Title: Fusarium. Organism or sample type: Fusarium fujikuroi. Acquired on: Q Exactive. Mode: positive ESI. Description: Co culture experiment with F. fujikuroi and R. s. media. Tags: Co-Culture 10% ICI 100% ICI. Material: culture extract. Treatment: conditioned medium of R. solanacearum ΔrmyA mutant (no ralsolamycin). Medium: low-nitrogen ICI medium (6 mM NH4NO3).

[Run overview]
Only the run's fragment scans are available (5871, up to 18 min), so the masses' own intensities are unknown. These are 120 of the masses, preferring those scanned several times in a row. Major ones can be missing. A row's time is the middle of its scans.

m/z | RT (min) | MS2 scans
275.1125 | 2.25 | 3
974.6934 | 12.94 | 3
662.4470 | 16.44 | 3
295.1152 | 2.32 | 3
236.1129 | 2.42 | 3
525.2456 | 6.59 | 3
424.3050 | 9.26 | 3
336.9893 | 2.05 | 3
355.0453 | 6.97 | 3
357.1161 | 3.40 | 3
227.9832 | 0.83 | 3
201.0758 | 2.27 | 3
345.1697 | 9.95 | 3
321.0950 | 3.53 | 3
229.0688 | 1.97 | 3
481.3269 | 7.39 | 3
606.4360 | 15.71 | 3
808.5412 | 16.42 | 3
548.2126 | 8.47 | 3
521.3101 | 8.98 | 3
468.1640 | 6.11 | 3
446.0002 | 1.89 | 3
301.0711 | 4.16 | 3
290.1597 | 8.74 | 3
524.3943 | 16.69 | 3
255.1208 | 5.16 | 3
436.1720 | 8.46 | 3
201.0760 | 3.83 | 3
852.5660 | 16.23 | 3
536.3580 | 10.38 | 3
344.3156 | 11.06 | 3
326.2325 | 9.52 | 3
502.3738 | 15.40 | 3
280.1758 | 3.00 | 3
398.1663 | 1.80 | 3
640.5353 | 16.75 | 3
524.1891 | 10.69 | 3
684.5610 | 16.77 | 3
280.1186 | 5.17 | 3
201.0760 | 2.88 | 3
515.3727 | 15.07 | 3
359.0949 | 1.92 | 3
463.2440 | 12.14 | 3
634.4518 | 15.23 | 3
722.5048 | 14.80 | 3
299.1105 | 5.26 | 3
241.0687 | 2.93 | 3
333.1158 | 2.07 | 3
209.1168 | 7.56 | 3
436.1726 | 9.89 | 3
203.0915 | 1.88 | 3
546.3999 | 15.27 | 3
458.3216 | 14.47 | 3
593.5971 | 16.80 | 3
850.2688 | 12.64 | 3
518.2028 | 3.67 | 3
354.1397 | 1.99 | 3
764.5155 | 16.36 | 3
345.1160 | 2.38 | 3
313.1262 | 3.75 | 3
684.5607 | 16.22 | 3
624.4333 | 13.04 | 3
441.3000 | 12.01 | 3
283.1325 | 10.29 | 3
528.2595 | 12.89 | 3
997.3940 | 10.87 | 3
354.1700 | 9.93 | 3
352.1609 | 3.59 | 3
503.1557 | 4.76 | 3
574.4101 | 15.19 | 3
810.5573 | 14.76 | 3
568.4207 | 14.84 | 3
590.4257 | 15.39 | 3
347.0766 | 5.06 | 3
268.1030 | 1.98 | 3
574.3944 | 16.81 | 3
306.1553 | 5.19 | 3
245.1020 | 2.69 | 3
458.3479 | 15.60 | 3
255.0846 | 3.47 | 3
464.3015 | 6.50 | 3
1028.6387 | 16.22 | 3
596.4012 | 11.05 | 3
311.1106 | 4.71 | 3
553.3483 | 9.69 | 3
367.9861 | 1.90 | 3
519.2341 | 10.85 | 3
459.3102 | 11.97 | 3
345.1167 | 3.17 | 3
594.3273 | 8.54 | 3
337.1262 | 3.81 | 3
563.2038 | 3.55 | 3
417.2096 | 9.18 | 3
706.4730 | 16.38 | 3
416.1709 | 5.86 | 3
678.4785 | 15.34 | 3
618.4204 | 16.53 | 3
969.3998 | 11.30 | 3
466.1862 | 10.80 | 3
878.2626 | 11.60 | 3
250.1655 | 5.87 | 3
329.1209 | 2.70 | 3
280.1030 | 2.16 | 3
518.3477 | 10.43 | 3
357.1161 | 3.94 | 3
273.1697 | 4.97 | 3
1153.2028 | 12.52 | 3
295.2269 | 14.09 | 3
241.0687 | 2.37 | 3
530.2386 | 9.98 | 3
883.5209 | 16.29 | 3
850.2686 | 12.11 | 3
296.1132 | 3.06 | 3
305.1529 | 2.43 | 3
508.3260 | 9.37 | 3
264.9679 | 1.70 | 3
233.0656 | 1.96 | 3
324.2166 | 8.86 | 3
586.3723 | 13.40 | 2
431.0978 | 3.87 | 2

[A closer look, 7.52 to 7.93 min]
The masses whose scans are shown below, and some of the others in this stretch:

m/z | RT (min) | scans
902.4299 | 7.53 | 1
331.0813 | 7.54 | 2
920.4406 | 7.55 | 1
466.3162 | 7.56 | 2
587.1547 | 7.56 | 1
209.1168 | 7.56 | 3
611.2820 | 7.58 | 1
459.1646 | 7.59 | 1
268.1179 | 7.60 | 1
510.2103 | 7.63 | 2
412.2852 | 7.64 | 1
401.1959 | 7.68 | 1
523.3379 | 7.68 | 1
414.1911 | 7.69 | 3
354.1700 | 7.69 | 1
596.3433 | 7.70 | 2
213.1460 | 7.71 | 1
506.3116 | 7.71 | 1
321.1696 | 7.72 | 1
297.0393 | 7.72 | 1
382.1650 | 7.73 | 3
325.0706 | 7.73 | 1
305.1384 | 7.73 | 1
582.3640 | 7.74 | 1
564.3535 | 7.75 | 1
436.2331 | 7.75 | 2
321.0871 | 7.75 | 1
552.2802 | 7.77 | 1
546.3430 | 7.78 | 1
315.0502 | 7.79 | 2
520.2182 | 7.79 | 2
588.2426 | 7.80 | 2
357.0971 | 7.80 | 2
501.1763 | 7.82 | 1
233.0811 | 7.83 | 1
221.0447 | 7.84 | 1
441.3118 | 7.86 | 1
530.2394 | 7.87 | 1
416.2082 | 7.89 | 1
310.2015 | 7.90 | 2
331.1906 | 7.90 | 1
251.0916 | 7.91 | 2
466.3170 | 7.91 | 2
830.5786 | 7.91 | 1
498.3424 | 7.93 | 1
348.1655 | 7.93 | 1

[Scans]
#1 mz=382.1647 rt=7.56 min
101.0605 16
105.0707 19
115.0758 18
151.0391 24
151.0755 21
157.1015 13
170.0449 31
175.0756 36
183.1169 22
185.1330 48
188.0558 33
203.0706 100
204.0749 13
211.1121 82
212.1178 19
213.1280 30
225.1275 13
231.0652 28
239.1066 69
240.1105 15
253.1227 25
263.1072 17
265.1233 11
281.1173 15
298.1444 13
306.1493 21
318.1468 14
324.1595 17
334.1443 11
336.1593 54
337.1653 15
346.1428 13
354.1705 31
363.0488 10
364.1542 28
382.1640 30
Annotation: Ion formula probably C22H24NO5+. Estimated probability 0.82.
Assigned peaks:
  382.1640: C22H24NO5+ (precursor)
  364.1542: C22H22NO4+ (H2O lost)
  354.1705: C21H24NO4+ (CO lost)
  336.1593: C21H22NO3+ (CH2O2 lost)
  334.1443: C21H20NO3+ (CH4O2 lost)
  324.1595: C20H22NO3+ (C2H2O2 lost)
  318.1468: C18H22O5+•
  306.1493: C20H20NO2+ (C2H4O3 lost)
  298.1444: C18H20NO3+ (C4H4O2 lost)
  281.1173: C18H17O3+
  265.1233: C18H17O2+
  263.1072: C18H15O2+
  253.1227: C17H17O2+
  239.1066: C16H15O2+
  231.0652: C13H11O4+
  225.1275: C16H17O+
  213.1280: C15H17O+
  211.1121: C15H15O+
  203.0706: C12H11O3+
  188.0558: C7H10NO5+
  185.1330: C14H17+
  183.1169: C14H15+
  175.0756: C11H11O2+
  170.0449: C7H8NO4+
  157.1015: C12H13+
  151.0755: C9H11O2+
  151.0391: C8H7O3+
  115.0758: C6H11O2+
  105.0707: C8H9+
  101.0605: C5H9O2+

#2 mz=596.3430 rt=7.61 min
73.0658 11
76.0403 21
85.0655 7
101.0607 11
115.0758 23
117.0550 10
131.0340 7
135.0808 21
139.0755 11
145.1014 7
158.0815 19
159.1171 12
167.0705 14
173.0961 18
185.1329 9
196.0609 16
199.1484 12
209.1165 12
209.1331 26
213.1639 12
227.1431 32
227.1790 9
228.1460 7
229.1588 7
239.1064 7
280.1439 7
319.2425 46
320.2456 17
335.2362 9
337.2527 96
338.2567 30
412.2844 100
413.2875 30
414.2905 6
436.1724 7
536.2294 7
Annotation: Small ions: 159.1171 C12H15+, 145.1014 C11H13+, 135.0808 C9H11O+, 117.0550 C5H9O3+, 115.0758 C6H11O2+, 101.0607 C5H9O2+, 85.0655 C5H9O+, 76.0403 C2H6NO2+, 73.0658 C4H9O+. Formula: undetermined. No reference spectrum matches.

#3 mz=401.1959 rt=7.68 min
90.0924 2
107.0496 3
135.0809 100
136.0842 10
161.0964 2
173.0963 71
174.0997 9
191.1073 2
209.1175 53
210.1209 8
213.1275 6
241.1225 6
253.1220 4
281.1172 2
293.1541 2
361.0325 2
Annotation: C23H29O6+; most likely C23H28O6 as [M+H]+. No structure assigned. Estimated probability 0.77.
Assigned peaks:
  241.1225: C16H17O2+
  213.1275: C15H17O+
  209.1175: C12H17O3+
  173.0963: C12H13O+
  135.0809: C9H11O+

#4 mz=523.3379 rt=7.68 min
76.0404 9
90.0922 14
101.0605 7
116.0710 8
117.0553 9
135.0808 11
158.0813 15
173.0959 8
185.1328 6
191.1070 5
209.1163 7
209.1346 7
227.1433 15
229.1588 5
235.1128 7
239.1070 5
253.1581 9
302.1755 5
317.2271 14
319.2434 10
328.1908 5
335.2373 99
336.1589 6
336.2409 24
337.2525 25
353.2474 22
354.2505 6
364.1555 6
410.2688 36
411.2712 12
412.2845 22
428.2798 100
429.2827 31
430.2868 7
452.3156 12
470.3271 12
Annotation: C28H47N2O7+; most likely C28H43NO7 as [M+NH4]+. No structure assigned. Estimated probability 0.88.
Assigned peaks:
  470.3271: C26H46O7+•
  452.3156: C26H44O6+•
  428.2798: C26H38NO4+
  412.2845: C26H38NO3+
  410.2688: C26H36NO3+
  302.1755: C18H24NO3+
  239.1070: C16H15O2+
  235.1128: C17H15O+
  229.1588: C16H21O+
  227.1433: C16H19O+
  191.1070: C12H15O2+
  185.1328: C14H17+
  173.0959: C12H13O+
  158.0813: C7H12NO3+
  135.0808: C9H11O+
  117.0553: C5H9O3+
  116.0710: C5H10NO2+
  101.0605: C5H9O2+
  90.0922: C4H12NO+
  76.0404: C2H6NO2+

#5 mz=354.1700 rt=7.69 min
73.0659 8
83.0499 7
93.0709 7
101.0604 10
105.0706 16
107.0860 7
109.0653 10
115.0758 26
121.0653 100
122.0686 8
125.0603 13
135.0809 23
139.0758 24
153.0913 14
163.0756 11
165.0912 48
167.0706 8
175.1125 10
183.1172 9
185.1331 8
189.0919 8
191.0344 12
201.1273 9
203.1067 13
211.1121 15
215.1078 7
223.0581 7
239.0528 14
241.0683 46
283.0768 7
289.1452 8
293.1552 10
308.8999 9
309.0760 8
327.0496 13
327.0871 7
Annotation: Ion formula probably C21H24NO4+. A better scan would help confirm this. Estimated probability 0.83.
Assigned peaks:
  293.1552: C20H21O2+ (CH3NO2 lost)
  289.1452: C17H21O4+ (C4H3N lost)
  215.1078: C14H15O2+
  211.1121: C15H15O+
  203.1067: C13H15O2+
  201.1273: C14H17O+
  191.0344: C10H7O4+
  189.0919: C12H13O2+
  185.1331: C14H17+
  183.1172: C14H15+
  175.1125: C12H15O+
  167.0706: C9H11O3+
  165.0912: C10H13O2+
  163.0756: C10H11O2+
  153.0913: C9H13O2+
  139.0758: C8H11O2+
  135.0809: C9H11O+
  125.0603: C7H9O2+
  121.0653: C8H9O+
  115.0758: C6H11O2+
  109.0653: C7H9O+
  107.0860: C8H11+
  105.0706: C8H9+
  101.0604: C5H9O2+
  93.0709: C7H9+
  83.0499: C5H7O+
  73.0659: C4H9O+

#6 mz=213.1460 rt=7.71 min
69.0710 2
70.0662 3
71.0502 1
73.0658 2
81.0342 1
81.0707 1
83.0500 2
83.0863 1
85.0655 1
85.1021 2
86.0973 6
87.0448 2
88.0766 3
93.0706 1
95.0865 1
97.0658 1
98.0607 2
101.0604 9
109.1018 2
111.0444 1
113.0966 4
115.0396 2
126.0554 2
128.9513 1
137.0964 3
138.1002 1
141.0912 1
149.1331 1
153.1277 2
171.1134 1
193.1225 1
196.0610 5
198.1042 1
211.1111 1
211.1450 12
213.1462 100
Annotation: Small ions: 171.1134 C8H15N2O2+, 137.0964 C9H13O+, 85.1021 C6H13+, 73.0658 C4H9O+. Formula: undetermined. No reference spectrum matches.

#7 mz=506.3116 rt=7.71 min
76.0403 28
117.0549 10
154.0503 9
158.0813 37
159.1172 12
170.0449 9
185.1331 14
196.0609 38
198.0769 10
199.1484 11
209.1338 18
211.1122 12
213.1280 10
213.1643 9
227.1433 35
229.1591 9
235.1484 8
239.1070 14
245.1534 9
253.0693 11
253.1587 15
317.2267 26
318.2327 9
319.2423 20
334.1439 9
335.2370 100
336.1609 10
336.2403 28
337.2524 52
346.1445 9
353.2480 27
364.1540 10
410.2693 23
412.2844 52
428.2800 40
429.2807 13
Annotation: Comes out with scan 4, and together they fit one molecule, C28H43NO7, as [M+NH4]+ there and [M+H]+ here. That would make the ion C28H44NO7+.
Assigned peaks:
  428.2800: C26H38NO4+ (C2H6O3 lost)
  412.2844: C26H38NO3+ (C2H6O4 lost)
  410.2693: C26H36NO3+
  353.2480: C24H33O2+
  337.2524: C24H33O+
  253.1587: C18H21O+
  245.1534: C16H21O2+
  239.1070: C16H15O2+
  235.1484: C18H19+
  229.1591: C16H21O+
  227.1433: C16H19O+
  213.1643: C16H21+
  213.1280: C15H17O+
  211.1122: C15H15O+
  209.1338: C16H17+
  199.1484: C15H19+
  198.0769: C9H12NO4+
  196.0609: C9H10NO4+
  185.1331: C14H17+
  170.0449: C7H8NO4+
  159.1172: C12H15+
  158.0813: C7H12NO3+
  154.0503: C7H8NO3+
  117.0549: C5H9O3+
  76.0403: C2H6NO2+

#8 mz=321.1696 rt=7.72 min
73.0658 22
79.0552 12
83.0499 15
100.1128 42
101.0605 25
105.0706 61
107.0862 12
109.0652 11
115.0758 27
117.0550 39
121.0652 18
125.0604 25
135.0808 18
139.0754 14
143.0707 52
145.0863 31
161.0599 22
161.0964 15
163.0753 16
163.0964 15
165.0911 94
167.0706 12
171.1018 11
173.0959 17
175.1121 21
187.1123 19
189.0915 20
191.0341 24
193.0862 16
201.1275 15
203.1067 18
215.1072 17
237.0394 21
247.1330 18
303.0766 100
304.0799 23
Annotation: Ion formula probably C18H25O5+. Estimated probability 0.65.
Assigned peaks:
  247.1330: C15H19O3+ (C3H6O2 lost)
  215.1072: C14H15O2+
  203.1067: C13H15O2+
  201.1275: C14H17O+
  193.0862: C11H13O3+
  191.0341: C10H7O4+
  189.0915: C12H13O2+
  187.1123: C13H15O+
  175.1121: C12H15O+
  173.0959: C12H13O+
  171.1018: C9H15O3+
  167.0706: C9H11O3+
  165.0911: C10H13O2+
  163.0964: C7H15O4+
  163.0753: C10H11O2+
  161.0964: C11H13O+
  161.0599: C10H9O2+
  145.0863: C7H13O3+
  143.0707: C7H11O3+
  139.0754: C8H11O2+
  135.0808: C9H11O+
  125.0604: C7H9O2+
  121.0652: C8H9O+
  117.0550: C5H9O3+
  115.0758: C6H11O2+
  109.0652: C7H9O+
  107.0862: C8H11+
  105.0706: C8H9+
  101.0605: C5H9O2+
  83.0499: C5H7O+
  79.0552: C6H7+
  73.0658: C4H9O+

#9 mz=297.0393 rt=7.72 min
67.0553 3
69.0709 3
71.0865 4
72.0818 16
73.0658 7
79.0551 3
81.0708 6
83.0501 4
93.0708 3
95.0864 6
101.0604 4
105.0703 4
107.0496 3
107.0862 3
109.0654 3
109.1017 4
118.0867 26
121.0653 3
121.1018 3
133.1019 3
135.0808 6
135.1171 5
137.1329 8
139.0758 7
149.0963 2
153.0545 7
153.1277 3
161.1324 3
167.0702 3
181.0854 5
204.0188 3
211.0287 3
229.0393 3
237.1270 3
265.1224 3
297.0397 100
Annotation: Small ions: 118.0867 C5H12NO2+, 109.0654 C7H9O+, 107.0496 C7H7O+, 101.0604 C5H9O2+, 95.0864 C7H11+, 93.0708 C7H9+, 83.0501 C5H7O+, 81.0708 C6H9+, 79.0551 C6H7+, 73.0658 C4H9O+, 72.0818 C4H10N+, 71.0865 C5H11+, 69.0709 C5H9+. Formula: undetermined. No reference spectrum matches.

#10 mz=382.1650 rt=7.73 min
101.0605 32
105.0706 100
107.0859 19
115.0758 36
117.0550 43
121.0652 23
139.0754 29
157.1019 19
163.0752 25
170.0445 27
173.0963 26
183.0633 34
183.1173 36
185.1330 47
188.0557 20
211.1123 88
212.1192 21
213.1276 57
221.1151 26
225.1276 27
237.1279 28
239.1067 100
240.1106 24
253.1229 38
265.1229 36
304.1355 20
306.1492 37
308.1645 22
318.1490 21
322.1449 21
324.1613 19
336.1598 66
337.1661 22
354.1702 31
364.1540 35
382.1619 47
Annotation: Ion formula probably C22H24NO5+. Estimated probability 0.82.
Assigned peaks:
  382.1619: C22H24NO5+ (precursor)
  354.1702: C21H24NO4+ (CO lost)
  336.1598: C21H22NO3+ (CH2O2 lost)
  324.1613: C20H22NO3+ (C2H2O2 lost)
  322.1449: C20H20NO3+ (C2H4O2 lost)
  318.1490: C21H20NO2+ (CH2O2 + H2O lost)
  308.1645: C20H22NO2+ (C2H2O3 lost)
  306.1492: C20H20NO2+ (C2H4O3 lost)
  304.1355: C20H18NO2+ (C2H6O3 lost)
  265.1229: C18H17O2+
  253.1229: C17H17O2+
  239.1067: C16H15O2+
  237.1279: C17H17O+
  225.1276: C16H17O+
  213.1276: C15H17O+
  211.1123: C15H15O+
  188.0557: C7H10NO5+
  185.1330: C14H17+
  183.1173: C14H15+
  173.0963: C12H13O+
  170.0445: C7H8NO4+
  163.0752: C10H11O2+
  157.1019: C12H13+
  139.0754: C8H11O2+
  121.0652: C8H9O+
  117.0550: C5H9O3+
  115.0758: C6H11O2+
  107.0859: C8H11+
  105.0706: C8H9+
  101.0605: C5H9O2+

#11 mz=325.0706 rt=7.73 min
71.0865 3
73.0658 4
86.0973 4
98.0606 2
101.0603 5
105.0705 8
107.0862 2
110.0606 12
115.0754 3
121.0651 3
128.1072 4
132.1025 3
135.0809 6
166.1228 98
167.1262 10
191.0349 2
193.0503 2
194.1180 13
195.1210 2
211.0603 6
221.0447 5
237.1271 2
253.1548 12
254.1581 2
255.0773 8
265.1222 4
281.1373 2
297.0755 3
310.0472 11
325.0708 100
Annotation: Small ions: 135.0809 C9H11O+, 110.0606 C6H8NO+, 105.0705 C8H9+. Formula: undetermined. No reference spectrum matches.

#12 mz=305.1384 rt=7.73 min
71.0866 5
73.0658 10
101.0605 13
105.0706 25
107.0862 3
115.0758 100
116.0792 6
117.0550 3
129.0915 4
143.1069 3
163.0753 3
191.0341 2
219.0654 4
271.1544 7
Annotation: Ion formula probably C17H21O5+. Estimated probability 0.77.
Assigned peaks:
  115.0758: C6H11O2+
  105.0706: C8H9+
  101.0605: C5H9O2+
  73.0658: C4H9O+
  71.0866: C5H11+

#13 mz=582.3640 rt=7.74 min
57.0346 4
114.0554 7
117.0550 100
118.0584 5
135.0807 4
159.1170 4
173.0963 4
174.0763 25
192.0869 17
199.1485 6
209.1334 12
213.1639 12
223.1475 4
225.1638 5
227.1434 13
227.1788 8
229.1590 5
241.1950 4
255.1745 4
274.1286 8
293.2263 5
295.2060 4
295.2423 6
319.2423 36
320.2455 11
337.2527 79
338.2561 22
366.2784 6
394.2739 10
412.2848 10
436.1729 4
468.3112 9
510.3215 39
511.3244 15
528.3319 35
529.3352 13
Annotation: Ion formula probably C31H52NO9+. Estimated probability 0.67.
Assigned peaks:
  510.3215: C31H44NO5+
  468.3112: C29H42NO4+
  412.2848: C23H40O6+•
  394.2739: C23H38O5+•
  319.2423: C24H31+
  295.2423: C22H31+
  293.2263: C22H29+
  274.1286: C12H20NO6+
  255.1745: C18H23O+
  241.1950: C18H25+
  229.1590: C16H21O+
  227.1434: C16H19O+
  225.1638: C17H21+
  213.1639: C16H21+
  209.1334: C16H17+
  199.1485: C15H19+
  192.0869: C7H14NO5+
  174.0763: C7H12NO4+
  173.0963: C12H13O+
  159.1170: C12H15+
  135.0807: C9H11O+
  117.0550: C5H9O3+
  114.0554: C5H8NO2+

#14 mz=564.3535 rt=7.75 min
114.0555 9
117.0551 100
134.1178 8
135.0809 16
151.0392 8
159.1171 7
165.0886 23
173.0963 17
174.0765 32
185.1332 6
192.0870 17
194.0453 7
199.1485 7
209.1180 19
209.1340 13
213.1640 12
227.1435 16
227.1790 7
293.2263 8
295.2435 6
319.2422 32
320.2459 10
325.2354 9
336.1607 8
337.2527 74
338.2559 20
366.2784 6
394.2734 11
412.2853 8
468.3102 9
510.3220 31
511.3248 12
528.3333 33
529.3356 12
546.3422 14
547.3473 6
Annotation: Neutral losses: 2 H2O to 528.3333. Small ions: 159.1171 C12H15+, 135.0809 C9H11O+, 134.1178 C6H16NO2+, 117.0551 C5H9O3+, 114.0555 C5H8NO2+. Formula: undetermined. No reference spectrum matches.

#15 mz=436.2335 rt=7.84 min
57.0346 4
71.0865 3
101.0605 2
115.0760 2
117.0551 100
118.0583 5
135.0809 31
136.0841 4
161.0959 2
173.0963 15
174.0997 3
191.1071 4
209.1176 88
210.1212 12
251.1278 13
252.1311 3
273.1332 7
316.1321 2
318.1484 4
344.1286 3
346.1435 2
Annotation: C23H34NO7+; most likely C23H30O7 as [M+NH4]+. No structure assigned. Estimated probability 0.97. Class: Benzene and substituted derivatives.
Ranked candidates for C23H30O7 [M+NH4]+:
  0.20 CC(=O)OCC(O)COc1ccc(C(C)(C)c2ccc(OCC(O)CO)cc2)cc1 (in silico)
  0.04 CC(=O)OC(CO)COc1ccc(C(C)(C)c2ccc(OCC(O)CO)cc2)cc1 (in silico)
  0.76 not listed
Assigned peaks:
  273.1332: C13H21O6+
  251.1278: C14H19O4+
  209.1176: C12H17O3+
  191.1071: C12H15O2+
  173.0963: C12H13O+
  135.0809: C9H11O+
  117.0551: C5H9O3+
  57.0346: C3H5O+

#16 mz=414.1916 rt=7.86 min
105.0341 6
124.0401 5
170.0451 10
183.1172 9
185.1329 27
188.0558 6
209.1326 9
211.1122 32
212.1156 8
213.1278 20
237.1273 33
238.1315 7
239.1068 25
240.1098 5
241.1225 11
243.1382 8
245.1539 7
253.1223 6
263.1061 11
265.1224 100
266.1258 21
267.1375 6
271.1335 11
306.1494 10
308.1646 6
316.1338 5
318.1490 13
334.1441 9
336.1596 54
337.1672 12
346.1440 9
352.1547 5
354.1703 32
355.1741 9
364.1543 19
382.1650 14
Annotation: C23H28NO6+; most likely C23H27NO6 as [M+H]+. No structure assigned. Estimated probability 0.89.
Assigned peaks:
  382.1650: C22H24NO5+ (CH4O lost)
  364.1543: C22H22NO4+
  354.1703: C21H24NO4+ (C2H4O2 lost)
  352.1547: C21H22NO4+ (C2H6O2 lost)
  346.1440: C22H20NO3+
  337.1672: C18H25O6+ (C5H3N lost)
  336.1596: C21H22NO3+ (C2H6O3 lost)
  334.1441: C21H20NO3+
  318.1490: C21H20NO2+
  316.1338: C21H18NO2+
  308.1646: C20H22NO2+
  306.1494: C20H20NO2+
  271.1335: C17H19O3+
  265.1224: C18H17O2+
  253.1223: C17H17O2+
  245.1539: C16H21O2+
  243.1382: C16H19O2+
  241.1225: C16H17O2+
  239.1068: C16H15O2+
  237.1273: C17H17O+
  213.1278: C15H17O+
  211.1122: C15H15O+
  209.1326: C16H17+
  188.0558: C7H10NO5+
  185.1329: C14H17+
  183.1172: C14H15+
  170.0451: C7H8NO4+
  124.0401: C6H6NO2+
  105.0341: C7H5O+

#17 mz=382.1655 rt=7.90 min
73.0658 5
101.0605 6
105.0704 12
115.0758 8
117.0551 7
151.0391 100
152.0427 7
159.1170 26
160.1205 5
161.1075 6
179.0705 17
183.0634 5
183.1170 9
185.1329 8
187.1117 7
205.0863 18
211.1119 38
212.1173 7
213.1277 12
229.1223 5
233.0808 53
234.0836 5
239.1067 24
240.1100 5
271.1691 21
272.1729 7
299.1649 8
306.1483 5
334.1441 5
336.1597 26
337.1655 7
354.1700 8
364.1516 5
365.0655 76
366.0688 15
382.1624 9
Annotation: C22H24NO5+; most likely C22H23NO5 as [M+H]+. No structure assigned. Estimated probability 0.85.
Assigned peaks:
  382.1624: C22H24NO5+ (precursor)
  354.1700: C21H24NO4+ (CO lost)
  336.1597: C21H22NO3+ (CH2O2 lost)
  334.1441: C21H20NO3+ (CH4O2 lost)
  299.1649: C19H23O3+ (C3HNO2 lost)
  239.1067: C16H15O2+
  233.0808: C13H13O4+
  229.1223: C15H17O2+
  213.1277: C15H17O+
  211.1119: C15H15O+
  205.0863: C12H13O3+
  187.1117: C13H15O+
  185.1329: C14H17+
  183.1170: C14H15+
  179.0705: C10H11O3+
  159.1170: C12H15+
  151.0391: C8H7O3+
  117.0551: C5H9O3+
  115.0758: C6H11O2+
  105.0704: C8H9+
  101.0605: C5H9O2+
  73.0658: C4H9O+

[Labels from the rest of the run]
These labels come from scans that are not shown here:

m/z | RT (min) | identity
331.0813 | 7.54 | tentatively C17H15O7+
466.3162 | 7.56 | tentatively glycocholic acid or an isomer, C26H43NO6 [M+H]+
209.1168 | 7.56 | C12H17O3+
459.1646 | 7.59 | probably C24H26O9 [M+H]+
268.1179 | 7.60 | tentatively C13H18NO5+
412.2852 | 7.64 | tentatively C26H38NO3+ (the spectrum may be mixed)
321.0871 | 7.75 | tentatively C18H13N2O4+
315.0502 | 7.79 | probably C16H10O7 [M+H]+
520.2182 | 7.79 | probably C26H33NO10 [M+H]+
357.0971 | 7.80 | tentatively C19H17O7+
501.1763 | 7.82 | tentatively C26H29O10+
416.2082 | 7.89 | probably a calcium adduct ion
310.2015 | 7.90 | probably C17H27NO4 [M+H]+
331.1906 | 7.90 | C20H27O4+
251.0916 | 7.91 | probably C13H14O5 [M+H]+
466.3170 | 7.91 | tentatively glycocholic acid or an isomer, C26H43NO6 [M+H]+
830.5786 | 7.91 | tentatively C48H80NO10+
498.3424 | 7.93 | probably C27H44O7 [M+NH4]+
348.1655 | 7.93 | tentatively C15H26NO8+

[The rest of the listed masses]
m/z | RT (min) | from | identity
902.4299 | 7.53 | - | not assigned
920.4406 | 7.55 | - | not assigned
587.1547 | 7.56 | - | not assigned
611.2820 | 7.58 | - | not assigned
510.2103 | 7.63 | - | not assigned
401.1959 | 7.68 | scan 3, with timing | probably [M+H-H2O]+ of the molecule that gives 436.2331 (C23H30O7)
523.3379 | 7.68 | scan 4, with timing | probably [M+NH4]+ of the molecule that gives 506.3116 (C28H43NO7)
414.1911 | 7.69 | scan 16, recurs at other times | probably C23H27NO6 [M+H]+ (perhaps background, or a peak's tail)
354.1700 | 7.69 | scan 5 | tentatively C21H24NO4+
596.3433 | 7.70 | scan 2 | not assigned
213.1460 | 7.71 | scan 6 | not assigned
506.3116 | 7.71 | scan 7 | probably C28H43NO7 [M+H]+
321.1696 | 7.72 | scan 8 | tentatively C18H25O5+
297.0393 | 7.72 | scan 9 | not assigned
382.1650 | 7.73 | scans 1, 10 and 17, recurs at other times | probably C22H23NO5 [M+H]+ (perhaps background, or a peak's tail)
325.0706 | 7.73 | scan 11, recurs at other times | not assigned (perhaps background, or a peak's tail)
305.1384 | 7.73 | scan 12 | tentatively C17H21O5+
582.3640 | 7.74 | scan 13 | tentatively C31H52NO9+
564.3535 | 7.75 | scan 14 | not assigned
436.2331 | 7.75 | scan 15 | probably C23H30O7 [M+NH4]+
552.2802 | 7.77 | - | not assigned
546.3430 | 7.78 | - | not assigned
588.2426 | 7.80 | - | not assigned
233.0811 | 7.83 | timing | probably [M+H-H2O]+ of the molecule that gives 251.0916 (C13H14O5)
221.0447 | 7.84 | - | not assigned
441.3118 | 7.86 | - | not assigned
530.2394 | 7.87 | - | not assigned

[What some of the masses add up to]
- At 7.71 min, 2 masses probably come from one molecule, C28H43NO7: 506.3116 [M+H]+ and 523.3379 [M+NH4]+.
- At 7.75 min, 2 masses probably come from one molecule, C23H30O7: 436.2331 [M+NH4]+ and 401.1959 [M+H-H2O]+.
- At 7.91 min, 2 masses probably come from one molecule, C13H14O5: 251.0916 [M+H]+ and 233.0811 [M+H-H2O]+.